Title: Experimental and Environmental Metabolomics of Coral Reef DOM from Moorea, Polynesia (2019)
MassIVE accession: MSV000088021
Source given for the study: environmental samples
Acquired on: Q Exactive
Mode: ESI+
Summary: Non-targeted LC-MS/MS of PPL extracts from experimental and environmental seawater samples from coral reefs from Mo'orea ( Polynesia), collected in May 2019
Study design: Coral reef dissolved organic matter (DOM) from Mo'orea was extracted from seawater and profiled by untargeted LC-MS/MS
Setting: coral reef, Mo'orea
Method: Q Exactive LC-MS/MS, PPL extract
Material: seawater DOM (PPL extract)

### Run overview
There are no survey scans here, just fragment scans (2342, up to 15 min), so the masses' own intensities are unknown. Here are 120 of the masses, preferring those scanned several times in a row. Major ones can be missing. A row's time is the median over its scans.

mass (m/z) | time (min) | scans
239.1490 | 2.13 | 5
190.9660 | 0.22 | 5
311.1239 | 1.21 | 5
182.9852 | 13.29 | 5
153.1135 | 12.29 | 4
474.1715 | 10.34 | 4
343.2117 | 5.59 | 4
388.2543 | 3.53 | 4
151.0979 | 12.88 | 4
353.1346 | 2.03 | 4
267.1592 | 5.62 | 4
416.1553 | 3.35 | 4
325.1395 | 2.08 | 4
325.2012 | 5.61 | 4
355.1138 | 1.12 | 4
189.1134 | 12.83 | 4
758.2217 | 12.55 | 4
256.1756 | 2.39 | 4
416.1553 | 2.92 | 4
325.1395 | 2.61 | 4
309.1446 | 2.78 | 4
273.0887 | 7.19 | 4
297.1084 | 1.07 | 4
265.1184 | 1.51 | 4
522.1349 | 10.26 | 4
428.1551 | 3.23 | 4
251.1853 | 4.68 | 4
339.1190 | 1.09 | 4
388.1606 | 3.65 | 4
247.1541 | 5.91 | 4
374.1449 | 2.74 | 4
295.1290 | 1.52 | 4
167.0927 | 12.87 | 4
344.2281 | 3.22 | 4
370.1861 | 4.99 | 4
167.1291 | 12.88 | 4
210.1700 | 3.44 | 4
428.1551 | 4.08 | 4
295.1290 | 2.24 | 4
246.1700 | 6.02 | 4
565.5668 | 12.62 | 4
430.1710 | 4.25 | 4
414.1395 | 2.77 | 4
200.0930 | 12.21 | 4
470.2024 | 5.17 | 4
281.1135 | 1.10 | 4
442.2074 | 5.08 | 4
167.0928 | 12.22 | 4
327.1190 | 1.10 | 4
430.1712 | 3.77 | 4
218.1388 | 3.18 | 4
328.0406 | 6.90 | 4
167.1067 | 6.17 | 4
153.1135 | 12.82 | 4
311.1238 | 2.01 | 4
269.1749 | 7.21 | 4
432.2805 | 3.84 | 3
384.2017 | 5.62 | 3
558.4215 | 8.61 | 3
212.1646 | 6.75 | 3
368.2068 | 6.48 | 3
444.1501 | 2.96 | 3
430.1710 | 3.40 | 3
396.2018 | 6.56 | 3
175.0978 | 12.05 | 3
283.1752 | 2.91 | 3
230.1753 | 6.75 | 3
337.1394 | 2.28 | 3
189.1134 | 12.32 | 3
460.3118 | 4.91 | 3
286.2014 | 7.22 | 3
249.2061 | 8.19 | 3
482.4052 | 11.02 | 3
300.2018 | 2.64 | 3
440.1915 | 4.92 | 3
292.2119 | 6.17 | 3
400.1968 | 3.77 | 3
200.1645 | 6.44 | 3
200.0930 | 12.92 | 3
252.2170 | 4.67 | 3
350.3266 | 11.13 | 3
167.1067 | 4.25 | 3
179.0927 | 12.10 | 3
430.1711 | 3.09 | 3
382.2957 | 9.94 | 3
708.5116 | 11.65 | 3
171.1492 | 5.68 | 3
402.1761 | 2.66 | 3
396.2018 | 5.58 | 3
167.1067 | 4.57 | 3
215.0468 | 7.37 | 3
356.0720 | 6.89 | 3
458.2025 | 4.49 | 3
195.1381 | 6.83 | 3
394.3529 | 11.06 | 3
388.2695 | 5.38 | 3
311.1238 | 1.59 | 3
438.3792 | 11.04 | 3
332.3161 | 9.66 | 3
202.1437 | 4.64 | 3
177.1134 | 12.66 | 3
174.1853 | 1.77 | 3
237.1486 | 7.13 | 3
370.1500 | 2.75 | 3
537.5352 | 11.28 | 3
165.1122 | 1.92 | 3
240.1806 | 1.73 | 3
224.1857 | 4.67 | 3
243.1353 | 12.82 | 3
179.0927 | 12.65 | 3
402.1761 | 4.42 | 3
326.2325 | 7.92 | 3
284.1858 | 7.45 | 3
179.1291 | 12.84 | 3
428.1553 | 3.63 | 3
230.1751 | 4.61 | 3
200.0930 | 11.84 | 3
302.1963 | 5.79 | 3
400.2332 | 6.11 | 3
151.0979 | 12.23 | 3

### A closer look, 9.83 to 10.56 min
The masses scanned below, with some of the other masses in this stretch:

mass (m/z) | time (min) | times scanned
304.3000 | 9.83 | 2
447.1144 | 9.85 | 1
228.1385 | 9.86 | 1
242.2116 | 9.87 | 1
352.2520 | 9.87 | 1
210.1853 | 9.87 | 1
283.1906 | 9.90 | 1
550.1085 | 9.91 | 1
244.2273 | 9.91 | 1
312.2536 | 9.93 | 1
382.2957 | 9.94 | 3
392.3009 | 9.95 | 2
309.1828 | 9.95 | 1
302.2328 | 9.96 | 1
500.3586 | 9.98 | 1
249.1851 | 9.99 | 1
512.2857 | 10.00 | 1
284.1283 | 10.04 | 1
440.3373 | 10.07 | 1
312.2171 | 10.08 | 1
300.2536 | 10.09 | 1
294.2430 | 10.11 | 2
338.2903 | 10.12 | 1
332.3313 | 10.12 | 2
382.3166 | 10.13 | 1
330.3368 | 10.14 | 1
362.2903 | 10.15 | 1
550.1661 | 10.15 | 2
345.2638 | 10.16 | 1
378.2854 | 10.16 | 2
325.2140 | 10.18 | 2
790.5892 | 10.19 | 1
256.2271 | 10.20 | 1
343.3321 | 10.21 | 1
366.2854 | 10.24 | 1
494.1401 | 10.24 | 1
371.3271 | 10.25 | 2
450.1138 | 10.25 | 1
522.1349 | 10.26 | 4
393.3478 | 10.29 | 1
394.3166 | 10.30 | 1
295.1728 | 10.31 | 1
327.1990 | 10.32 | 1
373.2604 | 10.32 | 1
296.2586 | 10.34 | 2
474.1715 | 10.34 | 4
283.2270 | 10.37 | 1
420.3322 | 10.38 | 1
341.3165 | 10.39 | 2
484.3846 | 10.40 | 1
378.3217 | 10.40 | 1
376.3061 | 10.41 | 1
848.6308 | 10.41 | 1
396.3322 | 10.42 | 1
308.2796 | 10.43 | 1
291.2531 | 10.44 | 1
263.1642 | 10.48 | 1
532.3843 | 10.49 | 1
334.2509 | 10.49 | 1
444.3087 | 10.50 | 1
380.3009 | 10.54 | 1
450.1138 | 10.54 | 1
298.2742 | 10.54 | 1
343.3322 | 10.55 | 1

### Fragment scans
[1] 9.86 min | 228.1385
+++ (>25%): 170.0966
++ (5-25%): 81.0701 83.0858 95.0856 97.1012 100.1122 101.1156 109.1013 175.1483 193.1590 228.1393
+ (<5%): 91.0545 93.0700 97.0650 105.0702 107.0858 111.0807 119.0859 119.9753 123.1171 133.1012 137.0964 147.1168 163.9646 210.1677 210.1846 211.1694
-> Likely formula C15H17NO ([M+H]+, ion C15H18NO+). Confidence 0.86.
Fragment ions:
- m/z 81.0701 C6H9+ (C9H9NO lost)
- m/z 83.0858 C6H11+ (C9H7NO lost)
- m/z 95.0856 C7H11+ (C8H7NO lost)
- m/z 97.1012 C7H13+ (C8H5NO lost)
- m/z 109.1013 C8H13+ (C7H5NO lost)
- m/z 133.1012 C10H13+ (C5H5NO lost)
- m/z 170.0966 C12H12N+ (C3H6O lost)
- m/z 228.1393 C15H18NO+ precursor

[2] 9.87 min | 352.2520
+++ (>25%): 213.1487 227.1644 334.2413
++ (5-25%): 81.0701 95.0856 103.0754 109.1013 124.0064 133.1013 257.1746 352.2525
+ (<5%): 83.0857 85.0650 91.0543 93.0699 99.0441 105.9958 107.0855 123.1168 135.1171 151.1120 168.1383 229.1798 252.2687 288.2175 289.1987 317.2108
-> Likely formula C17H37NO4S ([M+H]+, ion C17H38NO4S+). Some main peaks are unassigned, so the spectrum may be mixed.

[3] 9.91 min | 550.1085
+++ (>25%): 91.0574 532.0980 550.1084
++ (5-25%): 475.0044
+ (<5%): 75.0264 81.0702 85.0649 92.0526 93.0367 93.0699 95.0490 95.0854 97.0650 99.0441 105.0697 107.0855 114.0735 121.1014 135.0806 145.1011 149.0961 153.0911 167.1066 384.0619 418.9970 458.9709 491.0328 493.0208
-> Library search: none. Ranked ion formulas (unconfirmed): C17H28NO17S+ 0.36. Mass differences fit H2O to 532.0980.

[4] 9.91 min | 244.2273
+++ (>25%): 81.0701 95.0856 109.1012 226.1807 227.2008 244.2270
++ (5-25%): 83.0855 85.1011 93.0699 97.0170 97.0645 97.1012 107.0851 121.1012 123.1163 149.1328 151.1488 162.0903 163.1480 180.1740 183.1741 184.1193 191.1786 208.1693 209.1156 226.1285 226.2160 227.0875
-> Likely N-lauroylethanolamine, CCCCCCCCCCCC(=O)NCCO or a close isomer (C14H29NO2, [M+H]+). Confidence 0.70.
Fragment ions:
- m/z 81.0701 C6H9+
- m/z 83.0855 C6H11+ (C8H19NO2 lost)
- m/z 85.1011 C6H13+ (C8H17NO2 lost)
- m/z 93.0699 C7H9+
- m/z 95.0856 C7H11+
- m/z 97.0645 C6H9O+
- m/z 97.1012 C7H13+ (C7H17NO2 lost)
- m/z 107.0851 C8H11+
- m/z 109.1012 C8H13+
- m/z 121.1012 C9H13+
- m/z 123.1163 C9H15+
- m/z 149.1328 C11H17+
- m/z 151.1488 C11H19+
- m/z 163.1480 C12H19+
- m/z 180.1740 C12H22N+
- m/z 183.1741 C12H23O+ (C2H7NO lost)
- m/z 226.2160 C14H28NO+ (H2O lost)
- m/z 227.2008 C14H27O2+ (NH3 lost)
- m/z 244.2270 C14H30NO2+ precursor

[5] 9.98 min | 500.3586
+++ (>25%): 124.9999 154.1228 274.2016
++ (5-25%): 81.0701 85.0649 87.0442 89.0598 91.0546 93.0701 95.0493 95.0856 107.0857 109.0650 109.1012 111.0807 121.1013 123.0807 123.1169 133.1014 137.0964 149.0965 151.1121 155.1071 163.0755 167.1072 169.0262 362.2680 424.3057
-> Tentative composition C27H50NO7+. Confidence 0.72.
Fragment ions:
- m/z 81.0701 C6H9+
- m/z 85.0649 C5H9O+
- m/z 87.0442 C4H7O2+
- m/z 91.0546 C7H7+
- m/z 93.0701 C7H9+
- m/z 95.0493 C6H7O+
- m/z 95.0856 C7H11+
- m/z 107.0857 C8H11+
- m/z 109.0650 C7H9O+
- m/z 109.1012 C8H13+
- m/z 111.0807 C7H11O+
- m/z 121.1013 C9H13+
- m/z 123.0807 C8H11O+
- m/z 123.1169 C9H15+
- m/z 133.1014 C10H13+
- m/z 137.0964 C9H13O+
- m/z 149.0965 C10H13O+
- m/z 151.1121 C10H15O+
- m/z 154.1228 C9H16NO+
- m/z 155.1071 C9H15O2+
- m/z 163.0755 C10H11O2+
- m/z 167.1072 C10H15O2+
- m/z 274.2016 C14H28NO4+
- m/z 424.3057 C24H42NO5+ (C3H8O2 lost)

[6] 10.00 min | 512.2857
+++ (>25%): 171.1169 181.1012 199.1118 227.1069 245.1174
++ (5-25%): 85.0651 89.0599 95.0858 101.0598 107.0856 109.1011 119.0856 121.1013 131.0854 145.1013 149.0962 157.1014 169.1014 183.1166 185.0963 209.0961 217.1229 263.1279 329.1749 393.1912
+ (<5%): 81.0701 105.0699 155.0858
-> Likely formula C26H38O9 ([M+NH4]+, ion C26H42NO9+). Confidence 1.00.
Fragment ions:
- m/z 81.0701 C6H9+
- m/z 85.0651 C5H9O+
- m/z 89.0599 C4H9O2+
- m/z 95.0858 C7H11+
- m/z 101.0598 C5H9O2+
- m/z 105.0699 C8H9+
- m/z 107.0856 C8H11+
- m/z 109.1011 C8H13+
- m/z 119.0856 C9H11+
- m/z 121.1013 C9H13+
- m/z 131.0854 C10H11+
- m/z 145.1013 C11H13+
- m/z 149.0962 C10H13O+
- m/z 155.0858 C12H11+
- m/z 157.1014 C12H13+
- m/z 169.1014 C13H13+
- m/z 171.1169 C13H15+
- m/z 181.1012 C14H13+
- m/z 183.1166 C14H15+
- m/z 185.0963 C13H13O+
- m/z 199.1118 C14H15O+
- m/z 209.0961 C15H13O+
- m/z 217.1229 C14H17O2+
- m/z 227.1069 C15H15O2+
- m/z 245.1174 C15H17O3+
- m/z 263.1279 C15H19O4+
- m/z 393.1912 C21H29O7+ (C5H13NO2 lost)

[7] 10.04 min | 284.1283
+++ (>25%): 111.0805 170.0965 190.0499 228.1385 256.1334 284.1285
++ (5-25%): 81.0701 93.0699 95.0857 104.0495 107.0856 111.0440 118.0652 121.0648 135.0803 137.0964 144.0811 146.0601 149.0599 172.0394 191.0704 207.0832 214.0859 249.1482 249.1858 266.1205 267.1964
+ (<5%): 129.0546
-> Ion formula C17H18NO3+; adduct and structure open. Confidence 1.00.
Fragment ions:
- m/z 81.0701 C6H9+
- m/z 93.0699 C7H9+ (C10H9NO3 lost)
- m/z 95.0857 C7H11+ (C10H7NO3 lost)
- m/z 104.0495 C7H6N+ (C10H12O3 lost)
- m/z 107.0856 C8H11+ (C9H7NO3 lost)
- m/z 111.0440 C6H7O2+ (C11H11NO lost)
- m/z 111.0805 C7H11O+ (C10H7NO2 lost)
- m/z 118.0652 C8H8N+ (C9H10O3 lost)
- m/z 121.0648 C8H9O+ (C9H9NO2 lost)
- m/z 129.0546 C6H9O3+ (C11H9N lost)
- m/z 135.0803 C9H11O+ (C8H7NO2 lost)
- m/z 137.0964 C9H13O+ (C8H5NO2 lost)
- m/z 144.0811 C10H10N+ (C7H8O3 lost)
- m/z 146.0601 C9H8NO+ (C8H10O2 lost)
- m/z 149.0599 C9H9O2+ (C8H9NO lost)
- m/z 170.0965 C12H12N+ (C5H6O3 lost)
- m/z 172.0394 C10H6NO2+ (C7H12O lost)
- m/z 190.0499 C10H8NO3+ (C7H10 lost)
- m/z 191.0704 C11H11O3+ (C6H7N lost)
- m/z 214.0859 C13H12NO2+ (C4H6O lost)
- m/z 228.1385 C15H18NO+ (C2O2 lost)
- m/z 256.1334 C16H18NO2+ (CO lost)
- m/z 284.1285 C17H18NO3+ precursor

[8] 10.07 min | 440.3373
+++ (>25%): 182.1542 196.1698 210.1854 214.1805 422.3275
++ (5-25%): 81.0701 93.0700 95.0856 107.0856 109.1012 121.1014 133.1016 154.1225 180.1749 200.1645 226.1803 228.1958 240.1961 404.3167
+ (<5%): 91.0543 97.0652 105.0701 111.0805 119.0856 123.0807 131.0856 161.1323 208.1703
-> Tentative composition C25H46NO5+. Confidence 0.89.
Fragment ions:
- m/z 81.0701 C6H9+
- m/z 93.0700 C7H9+
- m/z 95.0856 C7H11+
- m/z 97.0652 C6H9O+
- m/z 105.0701 C8H9+
- m/z 107.0856 C8H11+
- m/z 109.1012 C8H13+
- m/z 111.0805 C7H11O+
- m/z 121.1014 C9H13+
- m/z 123.0807 C8H11O+
- m/z 131.0856 C10H11+
- m/z 133.1016 C10H13+
- m/z 154.1225 C9H16NO+
- m/z 161.1323 C12H17+
- m/z 180.1749 C12H22N+
- m/z 182.1542 C11H20NO+
- m/z 196.1698 C12H22NO+
- m/z 200.1645 C11H22NO2+
- m/z 208.1703 C13H22NO+
- m/z 210.1854 C13H24NO+
- m/z 214.1805 C12H24NO2+
- m/z 226.1803 C13H24NO2+
- m/z 228.1958 C13H26NO2+
- m/z 240.1961 C14H26NO2+
- m/z 404.3167 C25H42NO3+ (2 H2O lost)
- m/z 422.3275 C25H44NO4+ (H2O lost)

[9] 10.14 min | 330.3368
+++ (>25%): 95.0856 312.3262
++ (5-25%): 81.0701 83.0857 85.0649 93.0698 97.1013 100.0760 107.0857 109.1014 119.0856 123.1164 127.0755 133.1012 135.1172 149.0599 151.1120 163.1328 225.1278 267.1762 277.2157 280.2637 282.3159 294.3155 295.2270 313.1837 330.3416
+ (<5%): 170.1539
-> Likely formula C20H43NO2 ([M+H]+, ion C20H44NO2+). Confidence 0.83.
Fragment ions:
- m/z 81.0701 C6H9+
- m/z 83.0857 C6H11+
- m/z 85.0649 C5H9O+
- m/z 93.0698 C7H9+
- m/z 95.0856 C7H11+
- m/z 97.1013 C7H13+
- m/z 100.0760 C5H10NO+
- m/z 107.0857 C8H11+
- m/z 109.1014 C8H13+
- m/z 123.1164 C9H15+
- m/z 135.1172 C10H15+
- m/z 170.1539 C10H20NO+
- m/z 282.3159 C19H40N+ (CH4O2 lost)
- m/z 294.3155 C20H40N+ (2 H2O lost)
- m/z 312.3262 C20H42NO+ (H2O lost)

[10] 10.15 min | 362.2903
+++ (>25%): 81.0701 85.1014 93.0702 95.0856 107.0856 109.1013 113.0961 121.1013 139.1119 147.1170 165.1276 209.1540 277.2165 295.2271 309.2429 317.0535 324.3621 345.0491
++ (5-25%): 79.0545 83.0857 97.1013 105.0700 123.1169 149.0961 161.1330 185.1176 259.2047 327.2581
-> Tentatively the lipid FA 18:1;O3 methyl ester (C19H36O5, [M+NH4]+). Confidence 0.53.
Fragment ions:
- m/z 79.0545 C6H7+
- m/z 81.0701 C6H9+
- m/z 83.0857 C6H11+
- m/z 85.1014 C6H13+
- m/z 93.0702 C7H9+
- m/z 95.0856 C7H11+
- m/z 97.1013 C7H13+
- m/z 105.0700 C8H9+
- m/z 107.0856 C8H11+
- m/z 109.1013 C8H13+
- m/z 113.0961 C7H13O+
- m/z 121.1013 C9H13+
- m/z 123.1169 C9H15+
- m/z 139.1119 C9H15O+
- m/z 147.1170 C11H15+
- m/z 149.0961 C10H13O+
- m/z 161.1330 C12H17+
- m/z 165.1276 C11H17O+
- m/z 185.1176 C10H17O3+
- m/z 277.2165 C18H29O2+
- m/z 295.2271 C18H31O3+
- m/z 309.2429 C19H33O3+ (2 H2O + NH3 lost)

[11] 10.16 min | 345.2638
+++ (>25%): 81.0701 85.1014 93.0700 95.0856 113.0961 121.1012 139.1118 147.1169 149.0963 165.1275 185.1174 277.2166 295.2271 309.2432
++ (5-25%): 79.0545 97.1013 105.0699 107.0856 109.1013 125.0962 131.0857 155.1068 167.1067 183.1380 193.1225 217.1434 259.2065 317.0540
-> Comes out with scan 10, and the two masses fit one molecule, C19H36O5, as [M+NH4]+ there and [M+H]+ here. Tentatively the lipid FA 18:1;O3 methyl ester (C19H36O5, [M+H]+). Confidence 0.54.
Fragment ions:
- m/z 79.0545 C6H7+
- m/z 81.0701 C6H9+
- m/z 85.1014 C6H13+
- m/z 93.0700 C7H9+
- m/z 95.0856 C7H11+
- m/z 97.1013 C7H13+
- m/z 105.0699 C8H9+
- m/z 107.0856 C8H11+
- m/z 109.1013 C8H13+
- m/z 113.0961 C7H13O+
- m/z 121.1012 C9H13+
- m/z 125.0962 C8H13O+
- m/z 131.0857 C10H11+
- m/z 139.1118 C9H15O+
- m/z 147.1169 C11H15+
- m/z 149.0963 C10H13O+
- m/z 155.1068 C9H15O2+ (C10H22O3 lost)
- m/z 165.1275 C11H17O+
- m/z 167.1067 C10H15O2+
- m/z 183.1380 C11H19O2+ (C8H18O3 lost)
- m/z 185.1174 C10H17O3+ (C9H20O2 lost)
- m/z 217.1434 C11H21O4+ (C8H16O lost)
- m/z 259.2065 C18H27O+
- m/z 277.2166 C18H29O2+
- m/z 295.2271 C18H31O3+
- m/z 309.2432 C19H33O3+ (2 H2O lost)

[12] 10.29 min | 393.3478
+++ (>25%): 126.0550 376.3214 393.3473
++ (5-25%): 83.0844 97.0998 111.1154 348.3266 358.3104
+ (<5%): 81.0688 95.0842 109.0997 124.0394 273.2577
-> Ion formula C24H45N2O2+; adduct and structure open. Confidence 1.00.
Fragment ions:
- m/z 126.0550 C6H8NO2+
- m/z 348.3266 C23H42NO+ (CH3NO lost)
- m/z 358.3104 C24H40NO+ (H2O + NH3 lost)
- m/z 376.3214 C24H42NO2+ (NH3 lost)
- m/z 393.3473 C24H45N2O2+ precursor

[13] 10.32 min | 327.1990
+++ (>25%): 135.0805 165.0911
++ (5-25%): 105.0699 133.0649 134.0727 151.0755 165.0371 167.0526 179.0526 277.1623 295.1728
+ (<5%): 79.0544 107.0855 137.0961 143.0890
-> Ion formula C18H31O3S+; adduct and structure open. Confidence 0.92.
Fragment ions:
- m/z 105.0699 C8H9+
- m/z 107.0855 C8H11+
- m/z 133.0649 C9H9O+
- m/z 135.0805 C9H11O+ (C9H20O2S lost)
- m/z 137.0961 C9H13O+ (C9H18O2S lost)
- m/z 151.0755 C9H11O2+ (C9H20OS lost)
- m/z 165.0371 C9H9OS+
- m/z 165.0911 C10H13O2+ (C8H18OS lost)
- m/z 167.0526 C9H11OS+ (C9H20O2 lost)
- m/z 179.0526 C10H11OS+
- m/z 277.1623 C17H25OS+
- m/z 295.1728 C17H27O2S+ (CH4O lost)

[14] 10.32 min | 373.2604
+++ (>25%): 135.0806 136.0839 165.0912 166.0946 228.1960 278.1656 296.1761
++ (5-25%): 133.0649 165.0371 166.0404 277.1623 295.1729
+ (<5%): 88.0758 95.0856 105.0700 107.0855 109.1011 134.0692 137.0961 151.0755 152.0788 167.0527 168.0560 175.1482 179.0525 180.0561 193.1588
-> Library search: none. Formula: undetermined. Fragments with one fitting formula: 165.0912 C10H13O2+, 135.0806 C9H11O+.

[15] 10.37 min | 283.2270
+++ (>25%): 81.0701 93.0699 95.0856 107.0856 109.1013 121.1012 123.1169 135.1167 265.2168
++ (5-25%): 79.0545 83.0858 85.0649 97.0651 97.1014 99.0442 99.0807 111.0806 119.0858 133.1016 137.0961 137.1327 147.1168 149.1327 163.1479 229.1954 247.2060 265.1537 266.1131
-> Ion formula C17H31O3+; adduct and structure open. Confidence 0.99.
Fragment ions:
- m/z 79.0545 C6H7+
- m/z 81.0701 C6H9+
- m/z 83.0858 C6H11+
- m/z 85.0649 C5H9O+ (C12H22O2 lost)
- m/z 93.0699 C7H9+ (C10H22O3 lost)
- m/z 95.0856 C7H11+ (C10H20O3 lost)
- m/z 97.0651 C6H9O+ (C11H22O2 lost)
- m/z 97.1014 C7H13+ (C10H18O3 lost)
- m/z 99.0442 C5H7O2+ (C12H24O lost)
- m/z 99.0807 C6H11O+ (C11H20O2 lost)
- m/z 107.0856 C8H11+ (C9H20O3 lost)
- m/z 109.1013 C8H13+ (C9H18O3 lost)
- m/z 111.0806 C7H11O+ (C10H20O2 lost)
- m/z 119.0858 C9H11+
- m/z 121.1012 C9H13+ (C8H18O3 lost)
- m/z 123.1169 C9H15+ (C8H16O3 lost)
- m/z 133.1016 C10H13+
- m/z 135.1167 C10H15+ (C7H16O3 lost)
- m/z 137.0961 C9H13O+ (C8H18O2 lost)
- m/z 137.1327 C10H17+ (C7H14O3 lost)
- m/z 147.1168 C11H15+
- m/z 149.1327 C11H17+ (C6H14O3 lost)
- m/z 163.1479 C12H19+ (C5H12O3 lost)
- m/z 229.1954 C17H25+ (3 H2O lost)
- m/z 247.2060 C17H27O+ (2 H2O lost)
- m/z 265.2168 C17H29O2+ (H2O lost)

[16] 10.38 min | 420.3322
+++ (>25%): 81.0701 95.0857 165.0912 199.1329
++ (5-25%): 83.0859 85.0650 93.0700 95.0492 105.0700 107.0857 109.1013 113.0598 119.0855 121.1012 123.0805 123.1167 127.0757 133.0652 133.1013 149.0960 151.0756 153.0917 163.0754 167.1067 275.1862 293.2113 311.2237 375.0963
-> Likely formula C22H42O6 ([M+NH4]+, ion C22H46NO6+). A better scan would help confirm this. Confidence 0.81.
Fragment ions:
- m/z 81.0701 C6H9+
- m/z 83.0859 C6H11+
- m/z 85.0650 C5H9O+
- m/z 93.0700 C7H9+
- m/z 95.0492 C6H7O+
- m/z 95.0857 C7H11+
- m/z 105.0700 C8H9+
- m/z 107.0857 C8H11+
- m/z 109.1013 C8H13+
- m/z 113.0598 C6H9O2+
- m/z 119.0855 C9H11+
- m/z 121.1012 C9H13+
- m/z 123.0805 C8H11O+
- m/z 123.1167 C9H15+
- m/z 127.0757 C7H11O2+
- m/z 133.0652 C9H9O+
- m/z 133.1013 C10H13+
- m/z 149.0960 C10H13O+
- m/z 151.0756 C9H11O2+
- m/z 153.0917 C9H13O2+
- m/z 163.0754 C10H11O2+
- m/z 165.0912 C10H13O2+
- m/z 167.1067 C10H15O2+
- m/z 199.1329 C11H19O3+
- m/z 275.1862 C14H27O5+ (C8H19NO lost)

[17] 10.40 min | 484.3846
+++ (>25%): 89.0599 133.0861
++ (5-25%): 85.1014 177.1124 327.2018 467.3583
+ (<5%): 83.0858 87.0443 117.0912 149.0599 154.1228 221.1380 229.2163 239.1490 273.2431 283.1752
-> Tentatively CCCCCCCCCCOCCOCCOCCOCCOCCOCCOCCO or a related isomer (C24H50O8, [M+NH4]+). Confidence 0.65. Class: Organooxygen compounds.
Fragment ions:
- m/z 85.1014 C6H13+
- m/z 89.0599 C4H9O2+
- m/z 133.0861 C6H13O3+
- m/z 154.1228 C9H16NO+
- m/z 177.1124 C8H17O4+
- m/z 327.2018 C14H31O8+ (C10H23N lost)
- m/z 467.3583 C24H51O8+ (NH3 lost)

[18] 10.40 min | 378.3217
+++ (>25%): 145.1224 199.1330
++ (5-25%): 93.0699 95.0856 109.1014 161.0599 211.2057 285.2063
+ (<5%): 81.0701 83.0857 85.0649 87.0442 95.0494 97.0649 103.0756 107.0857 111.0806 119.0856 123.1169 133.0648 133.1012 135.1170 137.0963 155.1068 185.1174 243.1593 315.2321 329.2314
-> Likely formula C20H40O5 ([M+NH4]+, ion C20H44NO5+). A better scan would help confirm this. Confidence 0.83.
Fragment ions:
- m/z 81.0701 C6H9+
- m/z 93.0699 C7H9+
- m/z 95.0856 C7H11+
- m/z 103.0756 C5H11O2+
- m/z 109.1014 C8H13+
- m/z 133.0648 C9H9O+
- m/z 137.0963 C9H13O+
- m/z 145.1224 C8H17O2+
- m/z 199.1330 C11H19O3+
Chance of each structure:
- 1,6,11,16,21-pentaoxacyclopentacosane, C1CCOCCCCOCCCCOCCCCOCCCCOC1 as [M+NH4]+ 0.48
- 4-[4-[4-[4-(4-aminobutoxy)butoxy]butoxy]butoxy]butan-1-ol, NCCCCOCCCCOCCCCOCCCCOCCCCO as [M+H]+ 0.04
- none of these 0.48

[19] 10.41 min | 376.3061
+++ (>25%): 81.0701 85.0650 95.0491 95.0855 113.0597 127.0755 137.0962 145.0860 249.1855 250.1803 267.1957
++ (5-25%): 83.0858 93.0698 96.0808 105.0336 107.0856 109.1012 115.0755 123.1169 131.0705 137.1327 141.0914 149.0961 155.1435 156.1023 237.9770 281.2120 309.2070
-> Tentative composition C20H42NO5+. Confidence 0.80.
Fragment ions:
- m/z 81.0701 C6H9+
- m/z 83.0858 C6H11+
- m/z 85.0650 C5H9O+
- m/z 93.0698 C7H9+
- m/z 95.0491 C6H7O+
- m/z 95.0855 C7H11+
- m/z 105.0336 C7H5O+
- m/z 107.0856 C8H11+
- m/z 109.1012 C8H13+
- m/z 113.0597 C6H9O2+
- m/z 115.0755 C6H11O2+
- m/z 123.1169 C9H15+
- m/z 127.0755 C7H11O2+
- m/z 131.0705 C6H11O3+
- m/z 137.0962 C9H13O+
- m/z 137.1327 C10H17+
- m/z 141.0914 C8H13O2+
- m/z 145.0860 C7H13O3+
- m/z 149.0961 C10H13O+
- m/z 155.1435 C10H19O+
- m/z 156.1023 C8H14NO2+
- m/z 281.2120 C17H29O3+

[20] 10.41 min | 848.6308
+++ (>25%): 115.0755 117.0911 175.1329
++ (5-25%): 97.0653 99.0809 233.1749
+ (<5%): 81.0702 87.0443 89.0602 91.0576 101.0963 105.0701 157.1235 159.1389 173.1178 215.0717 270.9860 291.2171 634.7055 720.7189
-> Likely CC(O)COC(C)COC(C)COC(C)COC(C)COC(C)COC(C)COC(C)COC(C)COC(C)COC(C)COC(C)COC(C)COC(C)CO (C42H86O15, [M+NH4]+). Confidence 0.78.
Fragment ions:
- m/z 87.0443 C4H7O2+
- m/z 97.0653 C6H9O+
- m/z 99.0809 C6H11O+
- m/z 101.0963 C6H13O+
- m/z 115.0755 C6H11O2+
- m/z 117.0911 C6H13O2+
- m/z 175.1329 C9H19O3+
- m/z 233.1749 C12H25O4+
Chance of each structure for C42H86O15 [M+NH4]+:
- CC(O)COC(C)COC(C)COC(C)COC(C)COC(C)COC(C)COC(C)COC(C)COC(C)COC(C)COC(C)COC(C)COC(C)CO 0.78
- none of these 0.22

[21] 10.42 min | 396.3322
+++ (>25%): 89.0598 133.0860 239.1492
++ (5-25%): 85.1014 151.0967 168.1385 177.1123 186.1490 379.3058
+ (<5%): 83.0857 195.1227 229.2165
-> Tentatively 2-[2-[2-[2-(2-decoxyethoxy)ethoxy]ethoxy]ethoxy]ethanol, CCCCCCCCCCOCCOCCOCCOCCOCCO or a related isomer (C20H42O6, [M+NH4]+). Confidence 0.50.
Fragment ions:
- m/z 85.1014 C6H13+
- m/z 89.0598 C4H9O2+
- m/z 133.0860 C6H13O3+
- m/z 151.0967 C6H15O4+
- m/z 168.1385 C10H18NO+
- m/z 177.1123 C8H17O4+
- m/z 186.1490 C10H20NO2+
- m/z 195.1227 C8H19O5+
- m/z 239.1492 C10H23O6+ (C10H23N lost)
- m/z 379.3058 C20H43O6+ (NH3 lost)

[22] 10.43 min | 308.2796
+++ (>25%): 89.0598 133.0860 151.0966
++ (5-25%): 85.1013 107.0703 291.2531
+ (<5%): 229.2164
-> Tentatively 2-[2-(2-decoxyethoxy)ethoxy]ethanol, CCCCCCCCCCOCCOCCOCCO or a related isomer (C16H34O4, [M+NH4]+). Confidence 0.56.
Fragment ions:
- m/z 85.1013 C6H13+
- m/z 107.0703 C4H11O3+
- m/z 151.0966 C6H15O4+ (C10H23N lost)
- m/z 291.2531 C16H35O4+ (NH3 lost)

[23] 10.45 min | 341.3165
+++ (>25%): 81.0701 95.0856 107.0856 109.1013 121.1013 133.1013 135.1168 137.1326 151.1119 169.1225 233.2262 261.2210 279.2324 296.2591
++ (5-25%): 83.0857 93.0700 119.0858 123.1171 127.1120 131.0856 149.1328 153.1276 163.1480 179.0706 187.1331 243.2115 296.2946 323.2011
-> Tentative composition C20H41N2O2+. Another ion of the same compound would help confirm this. Confidence 0.71.
Fragment ions:
- m/z 81.0701 C6H9+
- m/z 83.0857 C6H11+
- m/z 93.0700 C7H9+
- m/z 95.0856 C7H11+
- m/z 107.0856 C8H11+
- m/z 109.1013 C8H13+
- m/z 119.0858 C9H11+
- m/z 121.1013 C9H13+
- m/z 123.1171 C9H15+
- m/z 127.1120 C8H15O+
- m/z 131.0856 C10H11+
- m/z 133.1013 C10H13+
- m/z 135.1168 C10H15+
- m/z 137.1326 C10H17+
- m/z 149.1328 C11H17+
- m/z 151.1119 C10H15O+
- m/z 153.1276 C10H17O+ (C10H24N2O lost)
- m/z 163.1480 C12H19+
- m/z 169.1225 C10H17O2+ (C10H24N2 lost)
- m/z 233.2262 C17H29+
- m/z 296.2591 C18H34NO2+ (C2H7N lost)
- m/z 296.2946 C19H38NO+ (CH3NO lost)

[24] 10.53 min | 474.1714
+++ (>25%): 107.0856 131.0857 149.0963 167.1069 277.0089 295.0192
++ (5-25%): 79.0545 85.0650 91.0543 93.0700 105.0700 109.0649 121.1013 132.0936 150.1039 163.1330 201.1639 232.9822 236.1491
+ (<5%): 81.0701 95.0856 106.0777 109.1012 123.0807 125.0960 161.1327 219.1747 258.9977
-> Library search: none. Formula: undetermined. Fragments with one fitting formula: 167.1069 C10H15O2+, 163.1330 C8H19O3+, 149.0963 C10H13O+, 131.0857 C10H11+, 121.1013 C9H13+, 109.0649 C7H9O+, 107.0856 C8H11+, 105.0700 C8H9+, 93.0700 C7H9+, 91.0543 C7H7+, 85.0650 C5H9O+, 79.0545 C6H7+.

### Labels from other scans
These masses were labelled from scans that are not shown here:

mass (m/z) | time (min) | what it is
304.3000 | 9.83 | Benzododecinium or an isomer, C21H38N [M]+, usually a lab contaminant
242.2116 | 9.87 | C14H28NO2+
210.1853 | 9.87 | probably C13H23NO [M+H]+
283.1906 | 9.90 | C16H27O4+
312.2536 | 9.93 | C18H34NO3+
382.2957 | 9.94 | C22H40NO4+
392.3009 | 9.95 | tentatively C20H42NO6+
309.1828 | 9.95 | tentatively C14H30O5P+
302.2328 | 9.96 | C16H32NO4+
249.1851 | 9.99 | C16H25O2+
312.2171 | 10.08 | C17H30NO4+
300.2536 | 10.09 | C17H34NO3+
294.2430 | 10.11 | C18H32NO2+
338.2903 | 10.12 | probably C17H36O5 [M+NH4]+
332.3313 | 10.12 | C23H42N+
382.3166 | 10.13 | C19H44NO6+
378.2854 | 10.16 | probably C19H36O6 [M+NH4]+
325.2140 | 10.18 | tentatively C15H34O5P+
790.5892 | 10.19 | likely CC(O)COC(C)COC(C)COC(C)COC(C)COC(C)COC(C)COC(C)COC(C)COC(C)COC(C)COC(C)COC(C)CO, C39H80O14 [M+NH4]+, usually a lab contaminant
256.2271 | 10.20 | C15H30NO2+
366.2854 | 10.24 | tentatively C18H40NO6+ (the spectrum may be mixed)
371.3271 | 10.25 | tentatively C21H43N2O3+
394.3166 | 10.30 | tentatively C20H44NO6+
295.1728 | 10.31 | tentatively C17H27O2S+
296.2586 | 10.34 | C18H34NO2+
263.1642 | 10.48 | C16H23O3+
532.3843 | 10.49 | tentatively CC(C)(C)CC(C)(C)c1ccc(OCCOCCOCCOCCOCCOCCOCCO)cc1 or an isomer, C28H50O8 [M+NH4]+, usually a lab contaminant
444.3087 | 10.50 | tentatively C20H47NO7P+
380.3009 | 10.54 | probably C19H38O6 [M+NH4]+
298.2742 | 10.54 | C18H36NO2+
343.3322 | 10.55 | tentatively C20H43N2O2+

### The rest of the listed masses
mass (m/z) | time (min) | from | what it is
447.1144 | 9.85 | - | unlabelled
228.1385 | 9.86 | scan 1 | probably C15H17NO [M+H]+
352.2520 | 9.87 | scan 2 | probably C17H37NO4S [M+H]+ (the spectrum may be mixed)
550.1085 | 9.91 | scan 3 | unlabelled
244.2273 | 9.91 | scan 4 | likely N-lauroylethanolamine or an isomer, C14H29NO2 [M+H]+
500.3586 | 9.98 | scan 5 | tentatively C27H50NO7+
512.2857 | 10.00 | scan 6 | probably C26H38O9 [M+NH4]+
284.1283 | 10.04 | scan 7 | C17H18NO3+
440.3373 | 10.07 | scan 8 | tentatively C25H46NO5+
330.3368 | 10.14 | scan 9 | probably C20H43NO2 [M+H]+
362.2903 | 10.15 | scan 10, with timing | probably [M+NH4]+ of the molecule that gives 345.2638 (tentatively FA 18:1;O3 methyl ester)
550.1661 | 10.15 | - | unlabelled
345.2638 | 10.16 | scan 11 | tentatively FA 18:1;O3 methyl ester, C19H36O5 [M+H]+
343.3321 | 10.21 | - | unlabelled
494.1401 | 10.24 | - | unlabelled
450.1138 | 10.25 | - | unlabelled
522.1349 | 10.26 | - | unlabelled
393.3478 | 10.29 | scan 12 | C24H45N2O2+
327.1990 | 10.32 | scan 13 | C18H31O3S+
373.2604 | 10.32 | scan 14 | unlabelled
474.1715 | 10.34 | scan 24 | unlabelled
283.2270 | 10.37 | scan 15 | C17H31O3+
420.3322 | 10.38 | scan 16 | probably C22H42O6 [M+NH4]+
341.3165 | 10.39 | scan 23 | tentatively C20H41N2O2+
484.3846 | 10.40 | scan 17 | tentatively CCCCCCCCCCOCCOCCOCCOCCOCCOCCOCCO or an isomer, C24H50O8 [M+NH4]+, usually a lab contaminant
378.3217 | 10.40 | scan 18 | probably C20H40O5 [M+NH4]+
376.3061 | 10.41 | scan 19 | tentatively C20H42NO5+
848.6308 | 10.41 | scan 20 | likely CC(O)COC(C)COC(C)COC(C)COC(C)COC(C)COC(C)COC(C)COC(C)COC(C)COC(C)COC(C)COC(C)COC(C)CO, C42H86O15 [M+NH4]+, usually a lab contaminant
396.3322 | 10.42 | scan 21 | tentatively 2-[2-[2-[2-(2-decoxyethoxy)ethoxy]ethoxy]ethoxy]ethanol or an isomer, C20H42O6 [M+NH4]+, usually a lab contaminant
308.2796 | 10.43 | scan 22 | tentatively 2-[2-(2-decoxyethoxy)ethoxy]ethanol or an isomer, C16H34O4 [M+NH4]+, usually a lab contaminant
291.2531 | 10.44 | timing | probably [M+H]+ of the molecule that gives 308.2796 (tentatively 2-[2-(2-decoxyethoxy)ethoxy]ethanol or an isomer), usually a lab contaminant
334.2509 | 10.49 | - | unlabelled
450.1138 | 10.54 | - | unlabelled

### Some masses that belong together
- At 10.16 min, 2 masses probably come from one molecule, tentatively FA 18:1;O3 methyl ester (C19H36O5): 345.2638 [M+H]+ and 362.2903 [M+NH4]+.
- At 10.43 min, 2 masses probably come from one molecule, tentatively 2-[2-(2-decoxyethoxy)ethoxy]ethanol or an isomer (C16H34O4), usually a lab contaminant: 308.2796 [M+NH4]+ and 291.2531 [M+H]+.